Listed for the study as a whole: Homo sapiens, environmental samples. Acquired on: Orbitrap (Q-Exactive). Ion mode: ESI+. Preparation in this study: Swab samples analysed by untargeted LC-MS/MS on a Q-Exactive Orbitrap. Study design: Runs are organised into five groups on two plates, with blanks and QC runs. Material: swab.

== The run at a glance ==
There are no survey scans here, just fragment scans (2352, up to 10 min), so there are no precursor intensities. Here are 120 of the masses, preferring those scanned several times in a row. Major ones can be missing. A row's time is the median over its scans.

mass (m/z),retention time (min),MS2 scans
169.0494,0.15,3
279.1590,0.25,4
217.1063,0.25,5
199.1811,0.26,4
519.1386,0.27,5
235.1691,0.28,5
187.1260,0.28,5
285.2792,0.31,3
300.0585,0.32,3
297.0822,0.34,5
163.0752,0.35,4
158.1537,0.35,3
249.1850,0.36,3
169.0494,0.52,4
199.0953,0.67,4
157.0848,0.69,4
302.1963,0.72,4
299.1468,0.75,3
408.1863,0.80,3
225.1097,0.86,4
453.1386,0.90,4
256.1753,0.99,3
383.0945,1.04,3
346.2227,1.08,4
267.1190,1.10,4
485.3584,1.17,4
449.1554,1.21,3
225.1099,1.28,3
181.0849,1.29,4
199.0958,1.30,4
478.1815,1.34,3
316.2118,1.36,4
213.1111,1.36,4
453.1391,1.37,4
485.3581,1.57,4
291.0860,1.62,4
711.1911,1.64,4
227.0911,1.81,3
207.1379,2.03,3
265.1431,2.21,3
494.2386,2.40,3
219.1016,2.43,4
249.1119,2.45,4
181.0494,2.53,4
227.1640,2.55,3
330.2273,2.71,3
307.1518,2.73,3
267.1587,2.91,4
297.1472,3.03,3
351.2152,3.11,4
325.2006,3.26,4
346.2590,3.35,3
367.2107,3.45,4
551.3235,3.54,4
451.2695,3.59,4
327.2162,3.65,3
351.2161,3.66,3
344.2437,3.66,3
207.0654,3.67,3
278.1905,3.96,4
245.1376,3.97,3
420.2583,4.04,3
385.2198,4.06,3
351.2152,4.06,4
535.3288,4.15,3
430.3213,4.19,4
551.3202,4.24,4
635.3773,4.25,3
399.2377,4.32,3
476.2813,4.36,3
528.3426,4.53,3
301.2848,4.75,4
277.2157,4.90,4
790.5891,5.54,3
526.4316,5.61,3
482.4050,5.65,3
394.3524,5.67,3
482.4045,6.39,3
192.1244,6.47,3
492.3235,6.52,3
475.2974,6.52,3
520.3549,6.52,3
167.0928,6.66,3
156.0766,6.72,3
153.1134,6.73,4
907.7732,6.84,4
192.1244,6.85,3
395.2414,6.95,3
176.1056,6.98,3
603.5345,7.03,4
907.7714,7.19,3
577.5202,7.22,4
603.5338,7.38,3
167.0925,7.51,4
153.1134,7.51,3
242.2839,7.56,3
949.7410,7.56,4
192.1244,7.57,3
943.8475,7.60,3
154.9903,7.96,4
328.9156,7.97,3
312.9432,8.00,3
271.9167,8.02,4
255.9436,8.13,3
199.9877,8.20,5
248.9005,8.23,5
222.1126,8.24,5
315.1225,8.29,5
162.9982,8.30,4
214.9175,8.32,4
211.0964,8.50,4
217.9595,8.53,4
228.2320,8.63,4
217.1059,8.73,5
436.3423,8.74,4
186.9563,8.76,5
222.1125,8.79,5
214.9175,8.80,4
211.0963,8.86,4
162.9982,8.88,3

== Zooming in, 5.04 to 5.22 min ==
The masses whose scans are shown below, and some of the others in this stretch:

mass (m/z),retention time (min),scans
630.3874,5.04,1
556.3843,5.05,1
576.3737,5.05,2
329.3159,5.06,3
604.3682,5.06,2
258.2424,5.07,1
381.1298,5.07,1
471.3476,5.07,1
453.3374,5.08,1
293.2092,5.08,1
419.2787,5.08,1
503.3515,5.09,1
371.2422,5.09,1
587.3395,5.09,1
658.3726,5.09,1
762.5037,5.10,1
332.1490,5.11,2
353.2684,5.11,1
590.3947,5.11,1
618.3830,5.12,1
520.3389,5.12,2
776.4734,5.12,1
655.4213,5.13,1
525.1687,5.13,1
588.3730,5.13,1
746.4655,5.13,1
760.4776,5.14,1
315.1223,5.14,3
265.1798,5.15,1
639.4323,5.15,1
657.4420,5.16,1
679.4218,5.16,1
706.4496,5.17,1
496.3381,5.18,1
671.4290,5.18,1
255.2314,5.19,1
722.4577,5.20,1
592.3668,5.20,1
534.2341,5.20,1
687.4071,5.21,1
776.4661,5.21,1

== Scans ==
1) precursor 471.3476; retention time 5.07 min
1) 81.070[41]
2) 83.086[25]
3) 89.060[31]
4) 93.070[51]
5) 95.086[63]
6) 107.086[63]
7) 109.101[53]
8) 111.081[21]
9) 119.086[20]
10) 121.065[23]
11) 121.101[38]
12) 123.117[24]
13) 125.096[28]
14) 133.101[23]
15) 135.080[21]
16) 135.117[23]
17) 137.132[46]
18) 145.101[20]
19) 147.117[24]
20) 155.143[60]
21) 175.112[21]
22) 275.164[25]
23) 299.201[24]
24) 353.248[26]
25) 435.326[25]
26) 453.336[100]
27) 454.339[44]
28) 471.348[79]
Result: Ion C30H47O4+, likely [M+H]+ of C30H46O4; structure open.
Peaks: 81.070 C6H9+; 83.086 C6H11+; 93.070 C7H9+; 95.086 C7H11+; 107.086 C8H11+; 109.101 C8H13+; 111.081 C7H11O+; 119.086 C9H11+; 121.065 C8H9O+; 123.117 C9H15+; 133.101 C10H13+; 135.117 C10H15+; 137.132 C10H17+; 145.101 C11H13+; 147.117 C11H15+; 155.143 C10H19O+; 175.112 C12H15O+; 275.164 C17H23O3+; 299.201 C20H27O2+; 353.248 C24H33O2+; 435.326 C30H43O2+ (2 H2O lost); 453.336 C30H45O3+ (H2O lost); 471.348 C30H47O4+ (precursor)

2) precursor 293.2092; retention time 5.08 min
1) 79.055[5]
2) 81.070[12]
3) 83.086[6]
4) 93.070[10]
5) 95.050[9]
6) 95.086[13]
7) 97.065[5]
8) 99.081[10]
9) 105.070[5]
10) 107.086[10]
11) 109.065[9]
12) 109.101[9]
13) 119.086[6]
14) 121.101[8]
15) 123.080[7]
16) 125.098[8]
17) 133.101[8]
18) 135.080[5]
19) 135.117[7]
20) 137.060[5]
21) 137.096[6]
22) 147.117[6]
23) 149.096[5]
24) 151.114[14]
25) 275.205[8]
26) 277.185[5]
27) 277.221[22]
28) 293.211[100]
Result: Ion formula C18H29O3+; adduct and structure open.
Peaks: 79.055 C6H7+; 81.070 C6H9+; 83.086 C6H11+; 93.070 C7H9+; 95.050 C6H7O+; 95.086 C7H11+; 97.065 C6H9O+; 99.081 C6H11O+; 105.070 C8H9+; 107.086 C8H11+; 109.065 C7H9O+; 109.101 C8H13+; 119.086 C9H11+; 133.101 C10H13+; 135.117 C10H15+; 137.060 C8H9O2+; 137.096 C9H13O+; 147.117 C11H15+; 149.096 C10H13O+; 293.211 C18H29O3+ (precursor)

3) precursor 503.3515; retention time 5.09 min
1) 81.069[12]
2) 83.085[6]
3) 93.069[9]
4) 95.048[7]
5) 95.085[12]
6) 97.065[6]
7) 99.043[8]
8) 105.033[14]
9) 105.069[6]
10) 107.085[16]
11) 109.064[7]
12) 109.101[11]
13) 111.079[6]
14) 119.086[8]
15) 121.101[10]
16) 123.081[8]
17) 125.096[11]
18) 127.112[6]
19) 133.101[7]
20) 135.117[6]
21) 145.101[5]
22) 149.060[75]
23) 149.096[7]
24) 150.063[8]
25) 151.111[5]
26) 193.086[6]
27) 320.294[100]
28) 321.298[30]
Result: Fragments with one fitting formula: 145.101 C11H13+, 135.117 C10H15+, 133.101 C10H13+, 119.086 C9H11+, 109.101 C8H13+, 97.065 C6H9O+.

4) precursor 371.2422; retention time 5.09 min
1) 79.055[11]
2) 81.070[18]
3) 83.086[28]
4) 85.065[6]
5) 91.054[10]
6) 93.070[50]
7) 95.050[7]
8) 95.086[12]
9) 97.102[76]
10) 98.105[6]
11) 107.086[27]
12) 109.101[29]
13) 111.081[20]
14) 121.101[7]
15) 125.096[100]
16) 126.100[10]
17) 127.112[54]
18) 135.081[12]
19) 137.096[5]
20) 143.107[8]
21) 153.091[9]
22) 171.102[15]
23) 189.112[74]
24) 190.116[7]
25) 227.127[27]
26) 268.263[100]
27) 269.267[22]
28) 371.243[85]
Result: Ion C20H35O6+, likely [M+H]+ of C20H34O6; structure open.
Peaks: 79.055 C6H7+; 81.070 C6H9+; 83.086 C6H11+; 85.065 C5H9O+; 91.054 C7H7+; 93.070 C7H9+; 95.050 C6H7O+; 95.086 C7H11+; 97.102 C7H13+; 107.086 C8H11+; 109.101 C8H13+; 111.081 C7H11O+; 127.112 C8H15O+; 137.096 C9H13O+; 143.107 C8H15O2+; 153.091 C9H13O2+; 171.102 C9H15O3+; 189.112 C9H17O4+; 227.127 C12H19O4+; 371.243 C20H35O6+ (precursor)

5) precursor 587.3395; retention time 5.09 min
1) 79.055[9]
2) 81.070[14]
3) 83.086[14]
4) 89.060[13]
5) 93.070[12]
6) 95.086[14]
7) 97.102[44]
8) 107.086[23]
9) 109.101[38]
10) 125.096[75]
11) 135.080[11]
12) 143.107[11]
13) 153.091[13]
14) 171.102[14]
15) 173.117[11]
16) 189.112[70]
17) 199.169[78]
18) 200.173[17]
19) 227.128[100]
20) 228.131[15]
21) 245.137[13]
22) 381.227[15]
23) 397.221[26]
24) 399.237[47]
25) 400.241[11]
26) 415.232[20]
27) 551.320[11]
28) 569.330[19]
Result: Best ion formula, uncertain: C30H51O11+.
Peaks: 79.055 C6H7+; 81.070 C6H9+; 83.086 C6H11+; 89.060 C4H9O2+; 93.070 C7H9+; 95.086 C7H11+; 97.102 C7H13+; 107.086 C8H11+; 109.101 C8H13+; 143.107 C8H15O2+; 153.091 C9H13O2+; 171.102 C9H15O3+; 173.117 C9H17O3+; 189.112 C9H17O4+; 199.169 C12H23O2+; 227.128 C12H19O4+; 381.227 C21H33O6+; 397.221 C21H33O7+; 399.237 C21H35O7+; 415.232 C21H35O8+

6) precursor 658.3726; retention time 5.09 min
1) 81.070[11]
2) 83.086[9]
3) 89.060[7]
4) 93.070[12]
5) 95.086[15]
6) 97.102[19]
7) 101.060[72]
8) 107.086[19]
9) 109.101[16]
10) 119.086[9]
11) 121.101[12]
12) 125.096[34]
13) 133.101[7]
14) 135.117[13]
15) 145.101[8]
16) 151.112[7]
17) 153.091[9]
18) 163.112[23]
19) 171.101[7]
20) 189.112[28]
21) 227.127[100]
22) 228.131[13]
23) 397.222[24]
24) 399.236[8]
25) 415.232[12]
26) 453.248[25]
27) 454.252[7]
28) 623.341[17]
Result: Fragments with one fitting formula: 151.112 C10H15O+, 145.101 C11H13+, 135.117 C10H15+, 133.101 C10H13+, 119.086 C9H11+, 109.101 C8H13+, 107.086 C8H11+, 101.060 C5H9O2+, 97.102 C7H13+, 95.086 C7H11+, 93.070 C7H9+, 89.060 C4H9O2+, 83.086 C6H11+, 81.070 C6H9+.

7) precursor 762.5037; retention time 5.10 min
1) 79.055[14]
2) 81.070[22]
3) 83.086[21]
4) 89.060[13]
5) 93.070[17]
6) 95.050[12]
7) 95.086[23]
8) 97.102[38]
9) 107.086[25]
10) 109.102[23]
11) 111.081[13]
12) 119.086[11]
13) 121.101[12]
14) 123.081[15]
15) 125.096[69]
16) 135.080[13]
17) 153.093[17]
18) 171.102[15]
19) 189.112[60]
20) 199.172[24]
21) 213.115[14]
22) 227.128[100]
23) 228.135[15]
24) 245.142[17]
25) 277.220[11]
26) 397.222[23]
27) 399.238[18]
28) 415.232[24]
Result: Ion C39H72NO13+, likely [M+NH4]+ of C39H68O13; structure open.
Peaks: 79.055 C6H7+; 81.070 C6H9+; 83.086 C6H11+; 89.060 C4H9O2+; 93.070 C7H9+; 95.086 C7H11+; 97.102 C7H13+; 107.086 C8H11+; 109.102 C8H13+; 111.081 C7H11O+; 119.086 C9H11+; 171.102 C9H15O3+; 189.112 C9H17O4+; 213.115 C14H15NO+•; 227.128 C12H19O4+; 245.142 C15H19NO2+•; 397.222 C21H33O7+; 399.238 C21H35O7+; 415.232 C21H35O8+

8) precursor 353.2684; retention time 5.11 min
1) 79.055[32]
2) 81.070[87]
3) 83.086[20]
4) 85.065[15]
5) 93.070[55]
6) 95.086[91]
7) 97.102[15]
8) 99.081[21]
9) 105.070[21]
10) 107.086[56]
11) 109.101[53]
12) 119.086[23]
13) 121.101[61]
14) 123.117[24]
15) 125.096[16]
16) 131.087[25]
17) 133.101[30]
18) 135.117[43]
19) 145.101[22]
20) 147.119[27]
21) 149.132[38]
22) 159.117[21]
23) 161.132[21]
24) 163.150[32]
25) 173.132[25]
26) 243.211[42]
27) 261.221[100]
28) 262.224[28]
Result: A weak lead: MG 18:3, C21H36O4, [M+H]+.
Peaks: 79.055 C6H7+; 81.070 C6H9+; 83.086 C6H11+; 85.065 C5H9O+; 93.070 C7H9+; 95.086 C7H11+; 97.102 C7H13+; 99.081 C6H11O+; 105.070 C8H9+; 107.086 C8H11+; 109.101 C8H13+; 119.086 C9H11+; 123.117 C9H15+; 133.101 C10H13+; 135.117 C10H15+; 145.101 C11H13+; 149.132 C11H17+; 159.117 C12H15+; 161.132 C12H17+; 173.132 C13H17+; 243.211 C18H27+; 261.221 C18H29O+ (C3H8O3 lost)

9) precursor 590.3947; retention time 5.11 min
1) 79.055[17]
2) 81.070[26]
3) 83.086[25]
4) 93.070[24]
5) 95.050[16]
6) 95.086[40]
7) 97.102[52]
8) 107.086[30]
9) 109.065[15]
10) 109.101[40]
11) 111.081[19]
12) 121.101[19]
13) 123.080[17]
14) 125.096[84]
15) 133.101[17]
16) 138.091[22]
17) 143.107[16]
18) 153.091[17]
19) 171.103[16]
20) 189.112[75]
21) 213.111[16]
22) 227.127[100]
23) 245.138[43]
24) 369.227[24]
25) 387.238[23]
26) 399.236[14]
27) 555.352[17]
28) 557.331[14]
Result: Fragments with one fitting formula: 143.107 C8H15O2+, 138.091 C8H12NO+, 133.101 C10H13+, 111.081 C7H11O+, 109.101 C8H13+, 109.065 C7H9O+, 107.086 C8H11+, 97.102 C7H13+, 95.086 C7H11+, 95.050 C6H7O+, 93.070 C7H9+, 83.086 C6H11+, 81.070 C6H9+, 79.055 C6H7+. Candidate ion formulas, none certain: C36H52N3O4+ 0.20.

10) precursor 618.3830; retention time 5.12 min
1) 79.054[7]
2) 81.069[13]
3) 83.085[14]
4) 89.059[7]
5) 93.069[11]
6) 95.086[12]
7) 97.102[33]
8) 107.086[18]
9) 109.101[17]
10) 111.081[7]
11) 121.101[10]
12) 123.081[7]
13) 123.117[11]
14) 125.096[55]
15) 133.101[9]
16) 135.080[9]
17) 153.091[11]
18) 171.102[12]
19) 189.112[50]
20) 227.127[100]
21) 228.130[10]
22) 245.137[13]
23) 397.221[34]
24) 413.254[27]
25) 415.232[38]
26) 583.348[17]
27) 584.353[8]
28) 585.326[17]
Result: Best ion formula, uncertain: C31H56NO11+.
Peaks: 79.054 C6H7+; 81.069 C6H9+; 83.085 C6H11+; 89.059 C4H9O2+; 93.069 C7H9+; 95.086 C7H11+; 97.102 C7H13+; 107.086 C8H11+; 109.101 C8H13+; 111.081 C7H11O+; 123.117 C9H15+; 133.101 C10H13+; 153.091 C9H13O2+; 171.102 C9H15O3+; 189.112 C9H17O4+; 227.127 C12H19O4+; 397.221 C21H33O7+; 413.254 C22H37O7+; 583.348 C31H51O10+ (H2O + NH3 lost)

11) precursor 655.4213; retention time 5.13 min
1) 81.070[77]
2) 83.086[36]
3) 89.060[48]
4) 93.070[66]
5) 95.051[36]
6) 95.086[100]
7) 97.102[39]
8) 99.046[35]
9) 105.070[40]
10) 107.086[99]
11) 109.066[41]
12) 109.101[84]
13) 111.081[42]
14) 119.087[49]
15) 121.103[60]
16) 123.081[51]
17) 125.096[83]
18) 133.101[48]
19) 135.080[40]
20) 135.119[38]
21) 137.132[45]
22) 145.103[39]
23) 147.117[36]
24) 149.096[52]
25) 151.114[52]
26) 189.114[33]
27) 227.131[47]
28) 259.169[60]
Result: Fragments with one fitting formula: 149.096 C10H13O+, 147.117 C11H15+, 137.132 C10H17+, 133.101 C10H13+, 111.081 C7H11O+, 109.101 C8H13+, 107.086 C8H11+, 105.070 C8H9+, 97.102 C7H13+, 95.086 C7H11+, 93.070 C7H9+, 89.060 C4H9O2+, 83.086 C6H11+, 81.070 C6H9+. Possible markers: 89.060 (polyethylene glycol unit). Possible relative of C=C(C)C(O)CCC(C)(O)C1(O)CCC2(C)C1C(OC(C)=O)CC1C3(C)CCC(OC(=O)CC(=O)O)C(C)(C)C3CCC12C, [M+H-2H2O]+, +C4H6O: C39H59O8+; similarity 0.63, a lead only.

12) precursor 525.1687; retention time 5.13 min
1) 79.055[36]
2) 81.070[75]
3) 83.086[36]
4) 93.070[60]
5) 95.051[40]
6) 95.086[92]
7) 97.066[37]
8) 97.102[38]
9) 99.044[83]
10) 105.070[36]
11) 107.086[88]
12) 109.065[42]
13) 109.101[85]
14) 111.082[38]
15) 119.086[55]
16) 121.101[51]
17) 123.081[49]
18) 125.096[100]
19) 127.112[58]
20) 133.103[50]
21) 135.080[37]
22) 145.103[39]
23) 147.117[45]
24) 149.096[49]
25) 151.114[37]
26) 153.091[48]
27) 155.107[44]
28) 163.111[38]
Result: Fragments with one fitting formula: 155.107 C9H15O2+, 149.096 C10H13O+, 147.117 C11H15+, 127.112 C8H15O+, 119.086 C9H11+, 109.101 C8H13+, 109.065 C7H9O+, 107.086 C8H11+, 105.070 C8H9+, 99.044 C5H7O2+, 97.102 C7H13+, 95.086 C7H11+, 93.070 C7H9+, 83.086 C6H11+, 81.070 C6H9+, 79.055 C6H7+.

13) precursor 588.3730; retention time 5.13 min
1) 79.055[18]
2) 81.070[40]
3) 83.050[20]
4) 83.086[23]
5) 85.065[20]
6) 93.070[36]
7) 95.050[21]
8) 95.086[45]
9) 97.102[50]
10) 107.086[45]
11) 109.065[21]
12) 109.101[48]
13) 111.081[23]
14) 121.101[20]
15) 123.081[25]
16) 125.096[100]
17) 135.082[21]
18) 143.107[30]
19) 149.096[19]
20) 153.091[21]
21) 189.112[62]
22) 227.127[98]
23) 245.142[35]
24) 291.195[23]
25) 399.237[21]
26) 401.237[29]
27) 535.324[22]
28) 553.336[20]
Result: Best ion formula, uncertain: C30H54NO10+. This spectrum alone may not be enough to confirm it.
Peaks: 79.055 C6H7+; 81.070 C6H9+; 83.050 C5H7O+; 83.086 C6H11+; 85.065 C5H9O+; 93.070 C7H9+; 95.050 C6H7O+; 95.086 C7H11+; 97.102 C7H13+; 107.086 C8H11+; 109.065 C7H9O+; 109.101 C8H13+; 111.081 C7H11O+; 143.107 C8H15O2+; 149.096 C10H13O+; 153.091 C9H13O2+; 189.112 C9H17O4+; 227.127 C12H19O4+; 245.142 C15H19NO2+•; 291.195 C18H27O3+; 399.237 C21H35O7+; 553.336 C30H49O9+ (H2O + NH3 lost)

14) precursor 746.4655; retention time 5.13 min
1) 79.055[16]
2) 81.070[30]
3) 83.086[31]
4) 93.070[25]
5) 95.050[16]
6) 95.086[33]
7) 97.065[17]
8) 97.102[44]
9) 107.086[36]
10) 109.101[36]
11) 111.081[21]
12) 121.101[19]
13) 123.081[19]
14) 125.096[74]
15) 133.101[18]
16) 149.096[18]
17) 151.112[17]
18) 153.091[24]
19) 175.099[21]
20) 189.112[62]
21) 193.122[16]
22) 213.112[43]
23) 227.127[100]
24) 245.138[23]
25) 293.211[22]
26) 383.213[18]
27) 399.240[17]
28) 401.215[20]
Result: Fragments with one fitting formula: 151.112 C10H15O+, 149.096 C10H13O+, 133.101 C10H13+, 111.081 C7H11O+, 109.101 C8H13+, 107.086 C8H11+, 97.102 C7H13+, 97.065 C6H9O+, 95.086 C7H11+, 95.050 C6H7O+, 93.070 C7H9+, 83.086 C6H11+, 81.070 C6H9+, 79.055 C6H7+. Candidate ion formulas, none certain: C38H68NO13+ 0.14.

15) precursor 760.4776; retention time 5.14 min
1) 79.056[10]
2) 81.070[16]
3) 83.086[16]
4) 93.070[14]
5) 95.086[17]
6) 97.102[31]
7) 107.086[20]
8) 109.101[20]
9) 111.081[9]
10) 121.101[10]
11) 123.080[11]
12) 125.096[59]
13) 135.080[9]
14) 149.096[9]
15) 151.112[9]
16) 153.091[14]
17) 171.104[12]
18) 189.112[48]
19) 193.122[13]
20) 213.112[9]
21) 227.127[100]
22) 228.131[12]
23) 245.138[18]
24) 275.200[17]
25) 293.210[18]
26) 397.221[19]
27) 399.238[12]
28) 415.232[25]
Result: Fragments with one fitting formula: 149.096 C10H13O+, 111.081 C7H11O+, 109.101 C8H13+, 107.086 C8H11+, 97.102 C7H13+, 95.086 C7H11+, 93.070 C7H9+, 83.086 C6H11+, 81.070 C6H9+.

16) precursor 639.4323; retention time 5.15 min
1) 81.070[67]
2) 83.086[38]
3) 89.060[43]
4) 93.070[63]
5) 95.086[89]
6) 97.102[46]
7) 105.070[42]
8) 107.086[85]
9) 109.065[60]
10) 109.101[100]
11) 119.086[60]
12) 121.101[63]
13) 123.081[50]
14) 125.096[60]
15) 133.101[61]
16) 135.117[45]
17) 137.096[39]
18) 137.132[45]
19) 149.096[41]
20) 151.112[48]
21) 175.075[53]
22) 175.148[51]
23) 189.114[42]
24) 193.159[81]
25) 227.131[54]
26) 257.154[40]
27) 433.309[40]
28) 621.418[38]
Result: Candidate ion formulas, none certain: C33H59N4O8+ 0.53; C32H63O12+ 0.44. Top candidate: [M+H]+ of C33H58N4O8. Assuming C33H59N4O8+: assigned ions: 433.309 C30H41O2+, 257.154 C17H21O2+, 193.159 C13H21O+, 189.114 C10H13N4+, 175.148 C13H19+, 175.075 C11H11O2+, 151.112 C10H15O+, 149.096 C10H13O+, 137.132 C10H17+, 137.096 C9H13O+, 135.117 C10H15+, 133.101 C10H13+, 119.086 C9H11+, 109.101 C8H13+, 109.065 C7H9O+, 107.086 C8H11+, 105.070 C8H9+, 97.102 C7H13+, 95.086 C7H11+, 93.070 C7H9+, 83.086 C6H11+, 81.070 C6H9+.

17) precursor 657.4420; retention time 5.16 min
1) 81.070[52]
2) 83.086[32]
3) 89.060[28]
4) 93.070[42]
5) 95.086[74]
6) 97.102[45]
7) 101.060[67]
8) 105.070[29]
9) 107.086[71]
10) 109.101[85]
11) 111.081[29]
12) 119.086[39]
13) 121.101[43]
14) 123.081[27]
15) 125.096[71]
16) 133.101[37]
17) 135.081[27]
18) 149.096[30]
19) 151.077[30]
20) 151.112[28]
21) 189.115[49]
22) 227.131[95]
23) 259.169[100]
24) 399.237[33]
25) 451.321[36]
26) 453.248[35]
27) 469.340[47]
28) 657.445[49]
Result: [M+H]+ of C32H64O13; best candidate, uncertain: CCCCCCCCCC(=O)OCCOCCOCCOCCOCCOCCOCCOCCOCCOCCOCCO. A better scan would help confirm this.
Peaks: 81.070 C6H9+; 83.086 C6H11+; 89.060 C4H9O2+; 93.070 C7H9+; 95.086 C7H11+; 97.102 C7H13+; 101.060 C5H9O2+; 105.070 C8H9+; 107.086 C8H11+; 109.101 C8H13+; 111.081 C7H11O+; 119.086 C9H11+; 133.101 C10H13+; 149.096 C10H13O+; 151.112 C10H15O+; 259.169 C17H23O2+; 657.445 C32H65O13+ (precursor)
Candidates for C32H64O13 [M+H]+, with the chance of each: CCCCCCCCCC(=O)OCCOCCOCCOCCOCCOCCOCCOCCOCCOCCOCCO 65%; none of these 35%

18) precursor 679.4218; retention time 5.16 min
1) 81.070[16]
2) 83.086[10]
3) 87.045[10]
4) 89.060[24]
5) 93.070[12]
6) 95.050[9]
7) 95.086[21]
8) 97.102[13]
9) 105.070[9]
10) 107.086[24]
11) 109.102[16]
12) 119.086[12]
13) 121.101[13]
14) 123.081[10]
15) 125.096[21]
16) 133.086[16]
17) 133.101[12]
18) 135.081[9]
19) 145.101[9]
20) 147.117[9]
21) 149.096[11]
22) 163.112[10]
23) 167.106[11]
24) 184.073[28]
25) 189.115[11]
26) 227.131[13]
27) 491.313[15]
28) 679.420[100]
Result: Appears at about the same time as scan 17, and together they fit one molecule, C32H64O13, as [M+H]+ there and [M+Na]+ here. From this scan alone: Fragments with one fitting formula: 163.112 C11H15O+, 149.096 C10H13O+, 147.117 C11H15+, 145.101 C11H13+, 133.101 C10H13+, 133.086 C6H13O3+, 119.086 C9H11+, 109.102 C8H13+, 107.086 C8H11+, 105.070 C8H9+, 97.102 C7H13+, 95.086 C7H11+, 95.050 C6H7O+, 93.070 C7H9+, 89.060 C4H9O2+, 87.045 C4H7O2+, 83.086 C6H11+, 81.070 C6H9+. Possible markers: 133.086 (polyethylene glycol unit), 89.060 (polyethylene glycol unit).

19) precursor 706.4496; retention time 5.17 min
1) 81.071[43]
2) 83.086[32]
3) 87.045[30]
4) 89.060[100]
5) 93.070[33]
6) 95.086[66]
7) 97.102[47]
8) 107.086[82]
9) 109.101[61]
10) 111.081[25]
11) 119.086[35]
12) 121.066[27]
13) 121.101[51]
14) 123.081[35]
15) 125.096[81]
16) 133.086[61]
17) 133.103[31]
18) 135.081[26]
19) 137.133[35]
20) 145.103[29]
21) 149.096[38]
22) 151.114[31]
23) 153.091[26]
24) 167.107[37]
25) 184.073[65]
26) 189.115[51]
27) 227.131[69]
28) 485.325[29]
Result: Fragments with one fitting formula: 149.096 C10H13O+, 137.133 C10H17+, 133.086 C6H13O3+, 119.086 C9H11+, 111.081 C7H11O+, 109.101 C8H13+, 107.086 C8H11+, 97.102 C7H13+, 95.086 C7H11+, 93.070 C7H9+, 89.060 C4H9O2+, 87.045 C4H7O2+, 83.086 C6H11+, 81.071 C6H9+. Possible markers: 133.086 (polyethylene glycol unit), 89.060 (polyethylene glycol unit). Candidate ion formulas, none certain: C32H69NO13P+ 0.15.

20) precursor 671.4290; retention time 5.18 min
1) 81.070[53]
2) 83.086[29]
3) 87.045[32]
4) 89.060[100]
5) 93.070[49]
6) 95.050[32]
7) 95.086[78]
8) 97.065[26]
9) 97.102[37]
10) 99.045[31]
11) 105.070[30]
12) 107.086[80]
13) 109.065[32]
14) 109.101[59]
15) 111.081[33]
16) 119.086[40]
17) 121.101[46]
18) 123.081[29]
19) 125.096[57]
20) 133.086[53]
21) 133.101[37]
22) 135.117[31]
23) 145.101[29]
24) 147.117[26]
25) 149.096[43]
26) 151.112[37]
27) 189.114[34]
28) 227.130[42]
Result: Fragments with one fitting formula: 151.112 C10H15O+, 149.096 C10H13O+, 147.117 C11H15+, 145.101 C11H13+, 135.117 C10H15+, 133.101 C10H13+, 133.086 C6H13O3+, 119.086 C9H11+, 111.081 C7H11O+, 109.101 C8H13+, 109.065 C7H9O+, 107.086 C8H11+, 105.070 C8H9+, 99.045 C5H7O2+, 97.102 C7H13+, 97.065 C6H9O+, 95.086 C7H11+, 95.050 C6H7O+, 93.070 C7H9+, 89.060 C4H9O2+, 87.045 C4H7O2+, 83.086 C6H11+, 81.070 C6H9+. Possible markers: 133.086 (polyethylene glycol unit), 89.060 (polyethylene glycol unit).

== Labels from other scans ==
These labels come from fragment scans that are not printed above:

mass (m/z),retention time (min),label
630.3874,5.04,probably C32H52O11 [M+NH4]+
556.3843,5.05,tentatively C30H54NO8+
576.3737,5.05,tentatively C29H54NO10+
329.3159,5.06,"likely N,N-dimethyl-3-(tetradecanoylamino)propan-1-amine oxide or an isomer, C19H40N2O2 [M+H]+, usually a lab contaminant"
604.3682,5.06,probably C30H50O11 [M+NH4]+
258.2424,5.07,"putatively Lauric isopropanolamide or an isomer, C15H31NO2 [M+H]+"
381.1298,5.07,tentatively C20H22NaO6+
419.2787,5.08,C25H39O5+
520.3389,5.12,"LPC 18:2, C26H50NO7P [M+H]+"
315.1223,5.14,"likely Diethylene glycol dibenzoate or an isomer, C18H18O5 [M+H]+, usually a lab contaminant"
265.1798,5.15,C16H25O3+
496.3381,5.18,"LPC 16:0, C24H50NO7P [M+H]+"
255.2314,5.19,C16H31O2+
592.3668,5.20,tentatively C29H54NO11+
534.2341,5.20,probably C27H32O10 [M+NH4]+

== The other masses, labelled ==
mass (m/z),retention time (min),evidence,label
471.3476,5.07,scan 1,probably C30H46O4 [M+H]+
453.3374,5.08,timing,probably [M+H-H2O]+ of the molecule that gives 471.3476 (C30H46O4)
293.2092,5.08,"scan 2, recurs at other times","C18H29O3+ (perhaps background, or a peak's tail)"
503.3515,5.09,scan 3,unlabelled
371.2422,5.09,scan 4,probably C20H34O6 [M+H]+
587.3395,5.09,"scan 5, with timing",probably [M+H]+ of the molecule that gives 604.3682 (C30H50O11)
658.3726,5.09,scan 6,unlabelled
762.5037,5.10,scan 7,probably C39H68O13 [M+NH4]+
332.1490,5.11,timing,"probably [M+NH4]+ of the molecule that gives 315.1223 (likely Diethylene glycol dibenzoate or an isomer), usually a lab contaminant"
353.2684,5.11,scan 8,"tentatively MG 18:3, C21H36O4 [M+H]+"
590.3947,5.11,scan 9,unlabelled
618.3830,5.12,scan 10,tentatively C31H56NO11+
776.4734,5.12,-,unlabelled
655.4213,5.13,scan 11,unlabelled
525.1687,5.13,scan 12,unlabelled
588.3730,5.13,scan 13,tentatively C30H54NO10+
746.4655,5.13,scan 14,unlabelled
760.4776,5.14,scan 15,unlabelled
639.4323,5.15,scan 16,unlabelled
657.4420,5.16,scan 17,"tentatively CCCCCCCCCC(=O)OCCOCCOCCOCCOCCOCCOCCOCCOCCOCCOCCO, C32H64O13 [M+H]+, usually a lab contaminant"
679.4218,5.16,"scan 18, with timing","probably [M+Na]+ of the molecule that gives 657.4420 (C32H64O13), usually a lab contaminant"
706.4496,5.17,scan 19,unlabelled
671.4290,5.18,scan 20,unlabelled
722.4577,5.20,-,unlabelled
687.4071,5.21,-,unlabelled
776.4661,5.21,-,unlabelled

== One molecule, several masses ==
- At 5.06 min, 2 masses probably come from one molecule, C30H50O11: 604.3682 [M+NH4]+ and 587.3395 [M+H]+.
- At 5.07 min, 2 masses probably come from one molecule, C30H46O4: 471.3476 [M+H]+ and 453.3374 [M+H-H2O]+.
- At 5.14 min, 2 masses probably come from one molecule, likely Diethylene glycol dibenzoate or an isomer (C18H18O5), usually a lab contaminant: 315.1223 [M+H]+ and 332.1490 [M+NH4]+.
- At 5.16 min, 2 masses probably come from one molecule, tentatively CCCCCCCCCC(=O)OCCOCCOCCOCCOCCOCCOCCOCCOCCOCCOCCO (C32H64O13), usually a lab contaminant: 657.4420 [M+H]+ and 679.4218 [M+Na]+.